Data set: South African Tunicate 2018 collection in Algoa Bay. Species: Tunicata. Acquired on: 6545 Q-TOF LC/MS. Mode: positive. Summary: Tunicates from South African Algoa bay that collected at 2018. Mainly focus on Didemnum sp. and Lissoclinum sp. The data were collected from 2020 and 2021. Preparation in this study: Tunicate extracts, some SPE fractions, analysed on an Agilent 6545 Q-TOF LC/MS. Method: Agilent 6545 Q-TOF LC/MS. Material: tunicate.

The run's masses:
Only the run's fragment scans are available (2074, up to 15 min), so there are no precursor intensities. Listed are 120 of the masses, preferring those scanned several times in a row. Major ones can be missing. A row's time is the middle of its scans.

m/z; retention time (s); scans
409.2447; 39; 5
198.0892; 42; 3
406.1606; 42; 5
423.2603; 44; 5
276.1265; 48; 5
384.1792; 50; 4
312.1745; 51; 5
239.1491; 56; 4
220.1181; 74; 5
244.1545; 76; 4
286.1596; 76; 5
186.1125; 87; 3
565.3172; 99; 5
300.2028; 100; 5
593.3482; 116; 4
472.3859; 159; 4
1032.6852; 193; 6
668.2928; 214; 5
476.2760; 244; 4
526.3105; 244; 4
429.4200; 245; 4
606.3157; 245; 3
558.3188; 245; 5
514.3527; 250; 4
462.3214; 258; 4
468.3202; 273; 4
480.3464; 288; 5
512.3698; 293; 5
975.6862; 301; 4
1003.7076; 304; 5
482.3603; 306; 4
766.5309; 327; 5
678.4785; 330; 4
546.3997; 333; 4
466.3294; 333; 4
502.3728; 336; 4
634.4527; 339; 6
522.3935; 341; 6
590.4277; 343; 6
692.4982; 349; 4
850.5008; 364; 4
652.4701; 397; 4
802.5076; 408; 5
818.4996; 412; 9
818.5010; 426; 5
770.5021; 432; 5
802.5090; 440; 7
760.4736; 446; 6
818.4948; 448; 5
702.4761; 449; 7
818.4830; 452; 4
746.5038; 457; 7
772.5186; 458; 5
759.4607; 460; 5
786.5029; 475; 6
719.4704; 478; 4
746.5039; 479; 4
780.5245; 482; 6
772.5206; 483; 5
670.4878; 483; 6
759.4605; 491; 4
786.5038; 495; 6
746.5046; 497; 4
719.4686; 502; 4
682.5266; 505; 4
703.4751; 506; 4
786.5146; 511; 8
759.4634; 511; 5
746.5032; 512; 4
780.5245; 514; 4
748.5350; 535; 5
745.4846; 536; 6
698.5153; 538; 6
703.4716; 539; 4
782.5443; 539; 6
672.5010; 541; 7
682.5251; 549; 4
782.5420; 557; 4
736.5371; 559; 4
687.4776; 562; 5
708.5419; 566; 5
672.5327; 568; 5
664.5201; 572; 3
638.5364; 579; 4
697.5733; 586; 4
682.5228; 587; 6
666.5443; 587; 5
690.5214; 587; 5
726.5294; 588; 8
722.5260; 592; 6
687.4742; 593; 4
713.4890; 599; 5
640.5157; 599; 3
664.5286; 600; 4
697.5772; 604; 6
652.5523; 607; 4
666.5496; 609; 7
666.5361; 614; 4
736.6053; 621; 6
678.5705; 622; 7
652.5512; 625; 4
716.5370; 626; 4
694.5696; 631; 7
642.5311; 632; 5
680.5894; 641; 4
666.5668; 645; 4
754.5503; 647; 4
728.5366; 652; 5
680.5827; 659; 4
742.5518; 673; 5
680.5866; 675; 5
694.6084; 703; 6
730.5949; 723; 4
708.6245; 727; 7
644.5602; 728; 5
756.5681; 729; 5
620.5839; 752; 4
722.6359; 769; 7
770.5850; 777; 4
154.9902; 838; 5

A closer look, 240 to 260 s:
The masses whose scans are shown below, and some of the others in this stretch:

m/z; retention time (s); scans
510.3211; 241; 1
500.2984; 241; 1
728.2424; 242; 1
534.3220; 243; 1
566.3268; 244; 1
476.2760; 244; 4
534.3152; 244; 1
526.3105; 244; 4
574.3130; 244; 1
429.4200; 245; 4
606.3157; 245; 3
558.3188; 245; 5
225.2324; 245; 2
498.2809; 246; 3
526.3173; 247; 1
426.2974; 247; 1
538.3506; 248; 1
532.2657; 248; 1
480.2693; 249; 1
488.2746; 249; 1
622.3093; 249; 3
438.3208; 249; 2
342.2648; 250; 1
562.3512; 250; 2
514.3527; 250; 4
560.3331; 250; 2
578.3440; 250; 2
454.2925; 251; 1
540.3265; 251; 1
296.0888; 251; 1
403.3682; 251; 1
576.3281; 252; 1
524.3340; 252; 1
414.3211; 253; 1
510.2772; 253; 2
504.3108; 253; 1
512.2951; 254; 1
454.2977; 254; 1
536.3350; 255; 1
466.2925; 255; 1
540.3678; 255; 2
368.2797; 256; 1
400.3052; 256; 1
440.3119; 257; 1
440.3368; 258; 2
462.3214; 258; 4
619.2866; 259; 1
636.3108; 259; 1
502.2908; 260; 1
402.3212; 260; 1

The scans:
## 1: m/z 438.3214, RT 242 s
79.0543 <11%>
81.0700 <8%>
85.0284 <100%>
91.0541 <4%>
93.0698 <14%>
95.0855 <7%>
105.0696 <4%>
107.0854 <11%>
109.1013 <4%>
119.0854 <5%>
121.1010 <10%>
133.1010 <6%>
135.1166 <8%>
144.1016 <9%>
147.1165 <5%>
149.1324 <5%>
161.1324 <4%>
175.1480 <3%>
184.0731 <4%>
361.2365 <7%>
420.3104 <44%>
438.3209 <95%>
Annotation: CAR 18:3;O, C25H43NO5, [M+H]+; acylcarnitine by its class-specific fragments. The places of the oxygens and of any double bond are not determined.
Annotated peaks:
79.0543 = C6H7+
81.0700 = C6H9+
85.0284 = C4H5O2+
93.0698 = C7H9+
95.0855 = C7H11+
105.0696 = C8H9+
107.0854 = C8H11+
119.0854 = C9H11+
121.1010 = C9H13+
133.1010 = C10H13+
135.1166 = C10H15+
144.1016 = C7H14NO2+
147.1165 = C11H15+
149.1324 = C11H17+
161.1324 = C12H17+
361.2365 = C22H33O4+
420.3104 = C25H42NO4+ (loss of H2O)
438.3209 = C25H44NO5+ (precursor)

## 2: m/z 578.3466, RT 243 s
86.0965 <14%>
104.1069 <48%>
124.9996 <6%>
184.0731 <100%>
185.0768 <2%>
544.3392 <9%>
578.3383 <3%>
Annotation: Likely the lipid PC 20:2;O (C28H52NO9P, [M+H]+). Confidence 0.83.
Annotated peaks:
86.0965 = C5H12N+
104.1069 = C5H14NO+
124.9996 = C2H6O4P+
578.3383 = C28H53NO9P+ (precursor)

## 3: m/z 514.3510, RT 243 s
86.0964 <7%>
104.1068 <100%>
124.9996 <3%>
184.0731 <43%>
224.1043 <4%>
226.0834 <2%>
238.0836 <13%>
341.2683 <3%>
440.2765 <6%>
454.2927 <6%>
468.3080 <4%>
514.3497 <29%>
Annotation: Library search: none. Tentative formulas, best first: C31H48NO5+, score 0.38. Low-mass fragments fit 104.1068 C5H14NO+, 86.0964 C5H12N+. Commonly read as 104.1068 (choline), though other structures fit.

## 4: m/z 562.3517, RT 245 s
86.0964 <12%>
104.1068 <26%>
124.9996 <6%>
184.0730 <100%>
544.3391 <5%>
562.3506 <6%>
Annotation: Likely the lipid PC 20:2 (C28H52NO8P, [M+H]+). Confidence 0.83.
Annotated peaks:
86.0964 = C5H12N+
104.1068 = C5H14NO+
124.9996 = C2H6O4P+
544.3391 = C28H51NO7P+ (loss of H2O)
562.3506 = C28H53NO8P+ (precursor)

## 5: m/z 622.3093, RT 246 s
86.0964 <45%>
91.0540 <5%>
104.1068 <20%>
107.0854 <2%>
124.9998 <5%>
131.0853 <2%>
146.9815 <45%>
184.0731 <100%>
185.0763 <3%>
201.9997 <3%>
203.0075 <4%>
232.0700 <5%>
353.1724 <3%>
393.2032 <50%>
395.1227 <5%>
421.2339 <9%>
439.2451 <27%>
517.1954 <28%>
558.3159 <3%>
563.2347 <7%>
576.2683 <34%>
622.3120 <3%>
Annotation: Appears at about the same time as scan 2, and the two masses fit one molecule, C28H52NO9P, as [M+H]+ there and [M+2Na-H]+ here. Going by this scan only: Composition C30H50NNaO9P+; not identified further. Confidence 0.98.
Annotated peaks:
86.0964 = C5H12N+
91.0540 = C7H7+
104.1068 = C5H14NO+
146.9815 = C2H5NaO4P+
232.0700 = C7H16NNaO4P+
563.2347 = C27H41NaO9P+ (loss of C3H9N)
576.2683 = C28H44NNaO8P+ (loss of C2H6O)
622.3120 = C30H50NNaO9P+ (precursor)

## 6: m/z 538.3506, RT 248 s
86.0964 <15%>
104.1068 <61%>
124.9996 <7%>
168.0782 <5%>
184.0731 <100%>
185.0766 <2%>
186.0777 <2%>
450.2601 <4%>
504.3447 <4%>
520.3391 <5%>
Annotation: [M+H]+ of LPC 18:1;O, C26H52NO8P. Confidence 0.91.
Annotated peaks:
86.0964 = C5H12N+
104.1068 = C5H14NO+
124.9996 = C2H6O4P+
168.0782 = C5H15NO3P+
520.3391 = C26H51NO7P+ (loss of H2O)

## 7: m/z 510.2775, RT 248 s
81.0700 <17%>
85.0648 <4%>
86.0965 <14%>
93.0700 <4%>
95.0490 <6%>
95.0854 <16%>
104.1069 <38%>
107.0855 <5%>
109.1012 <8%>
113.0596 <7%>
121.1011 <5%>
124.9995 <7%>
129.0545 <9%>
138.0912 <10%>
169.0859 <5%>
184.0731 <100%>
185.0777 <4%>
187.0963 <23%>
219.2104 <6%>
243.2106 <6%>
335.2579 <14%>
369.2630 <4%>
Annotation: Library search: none. Formula: undetermined. Low-mass fragments fit 109.1012 C8H13+, 107.0855 C8H11+, 104.1069 C5H14NO+, 95.0854 C7H11+, 86.0965 C5H12N+, 81.0700 C6H9+. Commonly read as 104.1069 (choline), though other structures fit.

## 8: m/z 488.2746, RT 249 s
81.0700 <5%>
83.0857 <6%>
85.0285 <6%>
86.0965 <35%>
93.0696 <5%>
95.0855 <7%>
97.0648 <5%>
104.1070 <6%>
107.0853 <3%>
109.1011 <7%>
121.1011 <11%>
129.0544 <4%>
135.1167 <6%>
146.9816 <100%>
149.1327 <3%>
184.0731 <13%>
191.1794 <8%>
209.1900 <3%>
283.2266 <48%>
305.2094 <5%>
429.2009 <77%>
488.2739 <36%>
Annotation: Likely the lipid LPC 14:1 (C22H44NO7P, [M+Na]+). Confidence 0.75.
Annotated peaks:
81.0700 = C6H9+
83.0857 = C6H11+
85.0285 = C4H5O2+
86.0965 = C5H12N+
93.0696 = C7H9+
95.0855 = C7H11+
97.0648 = C6H9O+
104.1070 = C5H14NO+
109.1011 = C8H13+
121.1011 = C9H13+
135.1167 = C10H15+
146.9816 = C2H5NaO4P+
191.1794 = C14H23+
283.2266 = C17H31O3+
429.2009 = C19H35NaO7P+ (loss of C3H9N)
488.2739 = C22H44NNaO7P+ (precursor)

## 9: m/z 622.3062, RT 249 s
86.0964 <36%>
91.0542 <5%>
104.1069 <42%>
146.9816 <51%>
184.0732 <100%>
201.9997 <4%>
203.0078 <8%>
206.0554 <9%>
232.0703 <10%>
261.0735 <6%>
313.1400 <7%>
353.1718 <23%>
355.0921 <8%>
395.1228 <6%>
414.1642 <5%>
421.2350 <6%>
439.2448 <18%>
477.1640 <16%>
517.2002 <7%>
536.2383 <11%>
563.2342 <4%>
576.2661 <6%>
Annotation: Elutes with scan 2, and together they fit one molecule, C28H52NO9P, as [M+H]+ there and [M+2Na-H]+ here. From this scan alone: Composition C30H50NNaO9P+; not identified further. Confidence 0.98.
Annotated peaks:
86.0964 = C5H12N+
91.0542 = C7H7+
104.1069 = C5H14NO+
146.9816 = C2H5NaO4P+
203.0078 = C5H9NaO5P+
206.0554 = C5H14NNaO4P+
232.0703 = C7H16NNaO4P+
414.1642 = C17H30NNaO7P+
477.1640 = C22H31NaO8P+ (loss of C8H19NO)
563.2342 = C27H41NaO9P+ (loss of C3H9N)
576.2661 = C28H44NNaO8P+ (loss of C2H6O)

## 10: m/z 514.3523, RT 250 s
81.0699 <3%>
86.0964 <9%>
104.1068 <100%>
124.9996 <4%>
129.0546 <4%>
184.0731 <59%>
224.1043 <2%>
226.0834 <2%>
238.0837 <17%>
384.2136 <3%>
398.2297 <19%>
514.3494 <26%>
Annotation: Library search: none. Formula: undetermined. Low-mass fragments fit 104.1068 C5H14NO+, 86.0964 C5H12N+. Commonly read as 104.1068 (choline), though other structures fit.

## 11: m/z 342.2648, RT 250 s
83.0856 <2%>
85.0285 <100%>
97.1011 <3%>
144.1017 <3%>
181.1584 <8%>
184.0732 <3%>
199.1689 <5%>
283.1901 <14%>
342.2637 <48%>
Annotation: CAR 12:1, C19H35NO4, [M+H]+; acylcarnitine by its class-specific fragments.
Annotated peaks:
85.0285 = C4H5O2+
181.1584 = C12H21O+ (loss of C7H15NO3)
199.1689 = C12H23O2+ (loss of C7H13NO2)
283.1901 = C16H27O4+ (loss of C3H9N)
342.2637 = C19H36NO4+ (precursor)

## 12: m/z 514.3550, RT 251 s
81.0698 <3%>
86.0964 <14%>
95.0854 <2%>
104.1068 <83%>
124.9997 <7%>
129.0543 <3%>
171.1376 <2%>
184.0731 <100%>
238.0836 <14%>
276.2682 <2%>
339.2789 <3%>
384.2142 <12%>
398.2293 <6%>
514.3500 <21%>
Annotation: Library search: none. Tentative formulas, best first: C31H48NO5+, score 0.10. Low-mass fragments fit 104.1068 C5H14NO+, 86.0964 C5H12N+. Commonly read as 104.1068 (choline), though other structures fit.

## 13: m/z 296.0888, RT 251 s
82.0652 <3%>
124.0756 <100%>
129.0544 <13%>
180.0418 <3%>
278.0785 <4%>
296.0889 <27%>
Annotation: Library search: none. Tentative formulas, best first: C10H19NO7P+, score 0.65; C15H15NNaO4+, score 0.22; C12H14N3O6+, score 0.08. Top candidate: [M+H]+ of C10H18NO7P. If C10H19NO7P+: fragments: 129.0544 C6H9O3+, 124.0756 C7H10NO+.

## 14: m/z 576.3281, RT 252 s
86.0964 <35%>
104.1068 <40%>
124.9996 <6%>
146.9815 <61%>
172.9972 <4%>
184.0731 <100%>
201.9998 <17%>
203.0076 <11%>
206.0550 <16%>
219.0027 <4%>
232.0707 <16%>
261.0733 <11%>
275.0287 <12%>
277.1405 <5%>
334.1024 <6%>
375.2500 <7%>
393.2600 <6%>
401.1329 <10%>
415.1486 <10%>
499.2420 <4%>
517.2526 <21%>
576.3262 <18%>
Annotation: Ion formula probably C26H52NNaO9P+. This ion alone may not settle the call. Confidence 0.64.
Annotated peaks:
86.0964 = C5H12N+
104.1068 = C5H14NO+
146.9815 = C2H5NaO4P+
172.9972 = C4H7NaO4P+
203.0076 = C5H9NaO5P+
206.0550 = C5H14NNaO4P+
232.0707 = C7H16NNaO4P+
275.0287 = C8H13NaO7P+
334.1024 = C11H22NNaO7P+
393.2600 = C21H38NaO5+ (loss of C5H14NO4P)
517.2526 = C23H43NaO9P+ (loss of C3H9N)
576.3262 = C26H52NNaO9P+ (precursor)

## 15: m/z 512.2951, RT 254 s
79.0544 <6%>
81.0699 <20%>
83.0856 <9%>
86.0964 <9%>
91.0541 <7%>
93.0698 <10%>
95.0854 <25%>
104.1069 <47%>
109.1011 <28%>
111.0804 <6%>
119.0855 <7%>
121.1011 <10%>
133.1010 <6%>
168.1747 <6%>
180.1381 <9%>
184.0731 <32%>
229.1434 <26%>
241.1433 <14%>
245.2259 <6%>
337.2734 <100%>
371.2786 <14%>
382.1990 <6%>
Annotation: Ion formula probably C23H47NO9P+. This ion alone may not settle the call. Confidence 0.61.
Annotated peaks:
79.0544 = C6H7+
81.0699 = C6H9+
83.0856 = C6H11+
86.0964 = C5H12N+
91.0541 = C7H7+
93.0698 = C7H9+
95.0854 = C7H11+
104.1069 = C5H14NO+
109.1011 = C8H13+
111.0804 = C7H11O+
119.0855 = C9H11+
121.1011 = C9H13+
133.1010 = C10H13+
168.1747 = C11H22N+
180.1381 = C11H18NO+
229.1434 = C12H21O4+
241.1433 = C13H21O4+
245.2259 = C18H29+
337.2734 = C21H37O3+
371.2786 = C21H39O5+ (loss of C2H8NO4P)
382.1990 = C16H33NO7P+ (loss of C7H14O2)

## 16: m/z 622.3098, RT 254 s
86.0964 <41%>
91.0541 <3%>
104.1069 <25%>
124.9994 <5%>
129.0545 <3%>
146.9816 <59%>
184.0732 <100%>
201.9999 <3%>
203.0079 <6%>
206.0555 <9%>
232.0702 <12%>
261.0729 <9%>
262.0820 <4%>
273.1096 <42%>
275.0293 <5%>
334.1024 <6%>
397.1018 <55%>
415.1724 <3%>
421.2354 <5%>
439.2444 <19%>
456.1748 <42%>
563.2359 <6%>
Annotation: Elutes with scan 2, and together they fit one molecule, C28H52NO9P, as [M+H]+ there and [M+2Na-H]+ here. Without that clue: Ion formula probably C30H50NNaO9P+. A better scan would help confirm this. Confidence 0.84.
Annotated peaks:
86.0964 = C5H12N+
104.1069 = C5H14NO+
146.9816 = C2H5NaO4P+
203.0079 = C5H9NaO5P+
206.0555 = C5H14NNaO4P+
232.0702 = C7H16NNaO4P+
275.0293 = C8H13NaO7P+
334.1024 = C11H22NNaO7P+
456.1748 = C19H32NNaO8P+ (loss of C11H18O)
563.2359 = C27H41NaO9P+ (loss of C3H9N)

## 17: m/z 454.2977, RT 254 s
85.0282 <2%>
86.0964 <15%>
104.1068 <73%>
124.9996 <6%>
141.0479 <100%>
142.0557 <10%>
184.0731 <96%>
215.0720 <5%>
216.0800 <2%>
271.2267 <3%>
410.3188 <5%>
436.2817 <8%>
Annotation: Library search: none. Formula: undetermined. Low-mass fragments fit 104.1068 C5H14NO+, 86.0964 C5H12N+. Commonly read as 104.1068 (choline), though other structures fit.

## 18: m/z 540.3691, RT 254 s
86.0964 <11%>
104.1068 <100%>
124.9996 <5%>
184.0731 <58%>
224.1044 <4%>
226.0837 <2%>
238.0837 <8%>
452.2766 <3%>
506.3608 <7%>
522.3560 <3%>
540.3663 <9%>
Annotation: Ion C26H55NO8P+, likely [M+H]+ of C26H54NO8P; structure open. Confidence 0.92.
Annotated peaks:
86.0964 = C5H12N+
104.1068 = C5H14NO+
124.9996 = C2H6O4P+
224.1044 = C8H19NO4P+
238.0837 = C8H17NO5P+
540.3663 = C26H55NO8P+ (precursor)

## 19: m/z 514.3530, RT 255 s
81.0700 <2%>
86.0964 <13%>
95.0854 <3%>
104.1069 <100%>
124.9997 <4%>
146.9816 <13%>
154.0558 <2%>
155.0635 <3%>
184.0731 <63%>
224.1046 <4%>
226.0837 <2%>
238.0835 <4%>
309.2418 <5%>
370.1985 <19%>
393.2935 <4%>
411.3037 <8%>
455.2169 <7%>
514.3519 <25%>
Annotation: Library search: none. Formula: undetermined. Low-mass fragments fit 104.1069 C5H14NO+, 86.0964 C5H12N+. Commonly read as 104.1069 (choline), though other structures fit.

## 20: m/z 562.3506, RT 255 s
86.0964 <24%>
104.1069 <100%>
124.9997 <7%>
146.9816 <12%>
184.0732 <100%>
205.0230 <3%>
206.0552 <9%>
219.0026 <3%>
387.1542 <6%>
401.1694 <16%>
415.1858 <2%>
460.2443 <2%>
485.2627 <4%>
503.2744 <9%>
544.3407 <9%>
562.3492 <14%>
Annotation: Likely the lipid PC 20:2 (C28H52NO8P, [M+H]+). Confidence 0.80.
Annotated peaks:
86.0964 = C5H12N+
104.1069 = C5H14NO+
124.9997 = C2H6O4P+
503.2744 = C25H44O8P+ (loss of C3H9N)
544.3407 = C28H51NO7P+ (loss of H2O)
562.3492 = C28H53NO8P+ (precursor)

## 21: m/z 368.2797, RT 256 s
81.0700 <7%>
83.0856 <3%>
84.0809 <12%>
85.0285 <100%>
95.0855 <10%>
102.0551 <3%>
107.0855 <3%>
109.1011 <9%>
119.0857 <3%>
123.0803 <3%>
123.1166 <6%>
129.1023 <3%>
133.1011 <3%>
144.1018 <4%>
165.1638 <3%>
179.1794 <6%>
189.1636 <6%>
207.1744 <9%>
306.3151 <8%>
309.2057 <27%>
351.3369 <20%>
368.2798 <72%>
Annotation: Lipid: CAR 14:2 (C21H37NO4, [M+H]+). The chain is known only by its carbons and double bonds.
Annotated peaks:
81.0700 = C6H9+
84.0809 = C5H10N+
85.0285 = C4H5O2+
95.0855 = C7H11+
109.1011 = C8H13+
123.1166 = C9H15+
179.1794 = C13H23+ (loss of C8H15NO4)
189.1636 = C14H21+ (loss of C7H17NO4)
207.1744 = C14H23O+ (loss of C7H15NO3)
309.2057 = C18H29O4+ (loss of C3H9N)
368.2798 = C21H38NO4+ (precursor)

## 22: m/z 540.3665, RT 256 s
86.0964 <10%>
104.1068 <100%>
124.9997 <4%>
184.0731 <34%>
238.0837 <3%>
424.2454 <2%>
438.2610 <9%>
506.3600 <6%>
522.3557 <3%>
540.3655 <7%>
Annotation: Ion C26H55NO8P+, likely [M+H]+ of C26H54NO8P; structure open. Confidence 0.92.
Annotated peaks:
86.0964 = C5H12N+
104.1068 = C5H14NO+
438.2610 = C20H41NO7P+ (loss of C6H14O)
540.3655 = C26H55NO8P+ (precursor)

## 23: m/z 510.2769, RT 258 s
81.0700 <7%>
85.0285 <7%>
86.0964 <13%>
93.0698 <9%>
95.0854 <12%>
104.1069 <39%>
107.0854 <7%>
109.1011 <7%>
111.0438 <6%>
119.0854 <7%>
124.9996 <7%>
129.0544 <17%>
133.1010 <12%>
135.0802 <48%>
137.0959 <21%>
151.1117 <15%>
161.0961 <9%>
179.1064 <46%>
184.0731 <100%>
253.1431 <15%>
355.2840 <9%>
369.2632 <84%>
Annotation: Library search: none. Formula: undetermined. Low-mass fragments fit 133.1010 C10H13+, 119.0854 C9H11+, 109.1011 C8H13+, 107.0854 C8H11+, 104.1069 C5H14NO+, 95.0854 C7H11+, 93.0698 C7H9+, 86.0964 C5H12N+, 85.0285 C4H5O2+, 81.0700 C6H9+. Commonly read as 104.1069 (choline), though other structures fit.

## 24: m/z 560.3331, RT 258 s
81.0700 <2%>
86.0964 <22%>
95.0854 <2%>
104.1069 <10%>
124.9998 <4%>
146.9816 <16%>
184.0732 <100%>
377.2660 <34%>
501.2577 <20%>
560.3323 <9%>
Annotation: This mass peaks at the same time as that of scan 2, and together they fit one molecule, C28H52NO9P, as [M+H]+ there and [M+H-H2O]+ here. The ion is then C28H51NO8P+.
Annotated peaks:
86.0964 = C5H12N+
104.1069 = C5H14NO+
124.9998 = C2H6O4P+
377.2660 = C23H37O4+ (loss of C5H14NO4P)
501.2577 = C25H42O8P+ (loss of C3H9N)
560.3323 = C28H51NO8P+ (precursor)

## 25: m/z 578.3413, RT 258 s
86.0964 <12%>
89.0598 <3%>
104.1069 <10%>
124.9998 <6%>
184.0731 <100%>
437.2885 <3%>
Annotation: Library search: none. Formula: undetermined. Low-mass fragments fit 104.1069 C5H14NO+, 86.0964 C5H12N+.

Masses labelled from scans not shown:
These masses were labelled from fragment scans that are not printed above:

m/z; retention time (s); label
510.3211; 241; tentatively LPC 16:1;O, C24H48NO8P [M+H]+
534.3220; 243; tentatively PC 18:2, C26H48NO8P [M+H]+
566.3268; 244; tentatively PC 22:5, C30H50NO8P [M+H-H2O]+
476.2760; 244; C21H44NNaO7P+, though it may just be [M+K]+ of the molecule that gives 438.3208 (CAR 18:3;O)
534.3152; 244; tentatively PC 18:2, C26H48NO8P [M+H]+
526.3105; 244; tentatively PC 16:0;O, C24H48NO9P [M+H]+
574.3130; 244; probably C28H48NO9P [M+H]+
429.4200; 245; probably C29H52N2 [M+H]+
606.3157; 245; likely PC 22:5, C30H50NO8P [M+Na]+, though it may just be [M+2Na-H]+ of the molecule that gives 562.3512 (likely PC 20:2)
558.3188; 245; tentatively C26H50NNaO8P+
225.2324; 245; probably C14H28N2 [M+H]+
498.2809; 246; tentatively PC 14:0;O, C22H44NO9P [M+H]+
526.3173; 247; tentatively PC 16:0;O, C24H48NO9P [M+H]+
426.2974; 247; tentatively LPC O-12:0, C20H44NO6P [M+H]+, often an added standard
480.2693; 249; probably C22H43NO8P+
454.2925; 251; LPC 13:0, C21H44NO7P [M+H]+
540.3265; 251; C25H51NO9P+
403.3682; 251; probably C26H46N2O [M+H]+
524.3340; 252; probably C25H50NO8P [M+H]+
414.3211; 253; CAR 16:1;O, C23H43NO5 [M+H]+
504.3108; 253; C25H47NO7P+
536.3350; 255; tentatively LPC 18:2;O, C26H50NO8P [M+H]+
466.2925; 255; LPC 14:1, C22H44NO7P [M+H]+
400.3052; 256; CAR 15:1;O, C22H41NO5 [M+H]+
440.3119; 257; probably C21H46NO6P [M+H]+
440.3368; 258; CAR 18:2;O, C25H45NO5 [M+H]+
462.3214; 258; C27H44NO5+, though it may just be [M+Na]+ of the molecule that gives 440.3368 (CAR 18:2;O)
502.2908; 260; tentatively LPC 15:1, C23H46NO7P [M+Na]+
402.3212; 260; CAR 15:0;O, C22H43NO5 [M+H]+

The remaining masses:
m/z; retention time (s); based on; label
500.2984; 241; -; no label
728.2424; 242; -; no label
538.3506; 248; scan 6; LPC 18:1;O, C26H52NO8P [M+H]+
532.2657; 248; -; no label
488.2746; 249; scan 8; likely LPC 14:1, C22H44NO7P [M+Na]+
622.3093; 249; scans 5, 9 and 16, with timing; C30H50NNaO9P+, though it may just be [M+2Na-H]+ of the molecule that gives 578.3440 (likely PC 20:2;O)
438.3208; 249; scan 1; CAR 18:3;O, C25H43NO5 [M+H]+
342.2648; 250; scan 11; CAR 12:1, C19H35NO4 [M+H]+
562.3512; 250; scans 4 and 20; likely PC 20:2, C28H52NO8P [M+H]+
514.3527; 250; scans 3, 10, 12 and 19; no label
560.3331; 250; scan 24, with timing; probably C28H50NO8P [M+H]+, though it may just be [M+Na]+ of the molecule that gives 538.3506 (LPC 18:1;O)
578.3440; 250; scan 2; likely PC 20:2;O, C28H52NO9P [M+H]+
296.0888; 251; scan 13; no label
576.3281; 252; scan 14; tentatively C26H52NNaO9P+
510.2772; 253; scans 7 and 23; no label
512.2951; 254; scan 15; tentatively C23H47NO9P+
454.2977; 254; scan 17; no label
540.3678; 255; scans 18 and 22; probably C26H54NO8P [M+H]+
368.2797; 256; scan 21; CAR 14:2, C21H37NO4 [M+H]+
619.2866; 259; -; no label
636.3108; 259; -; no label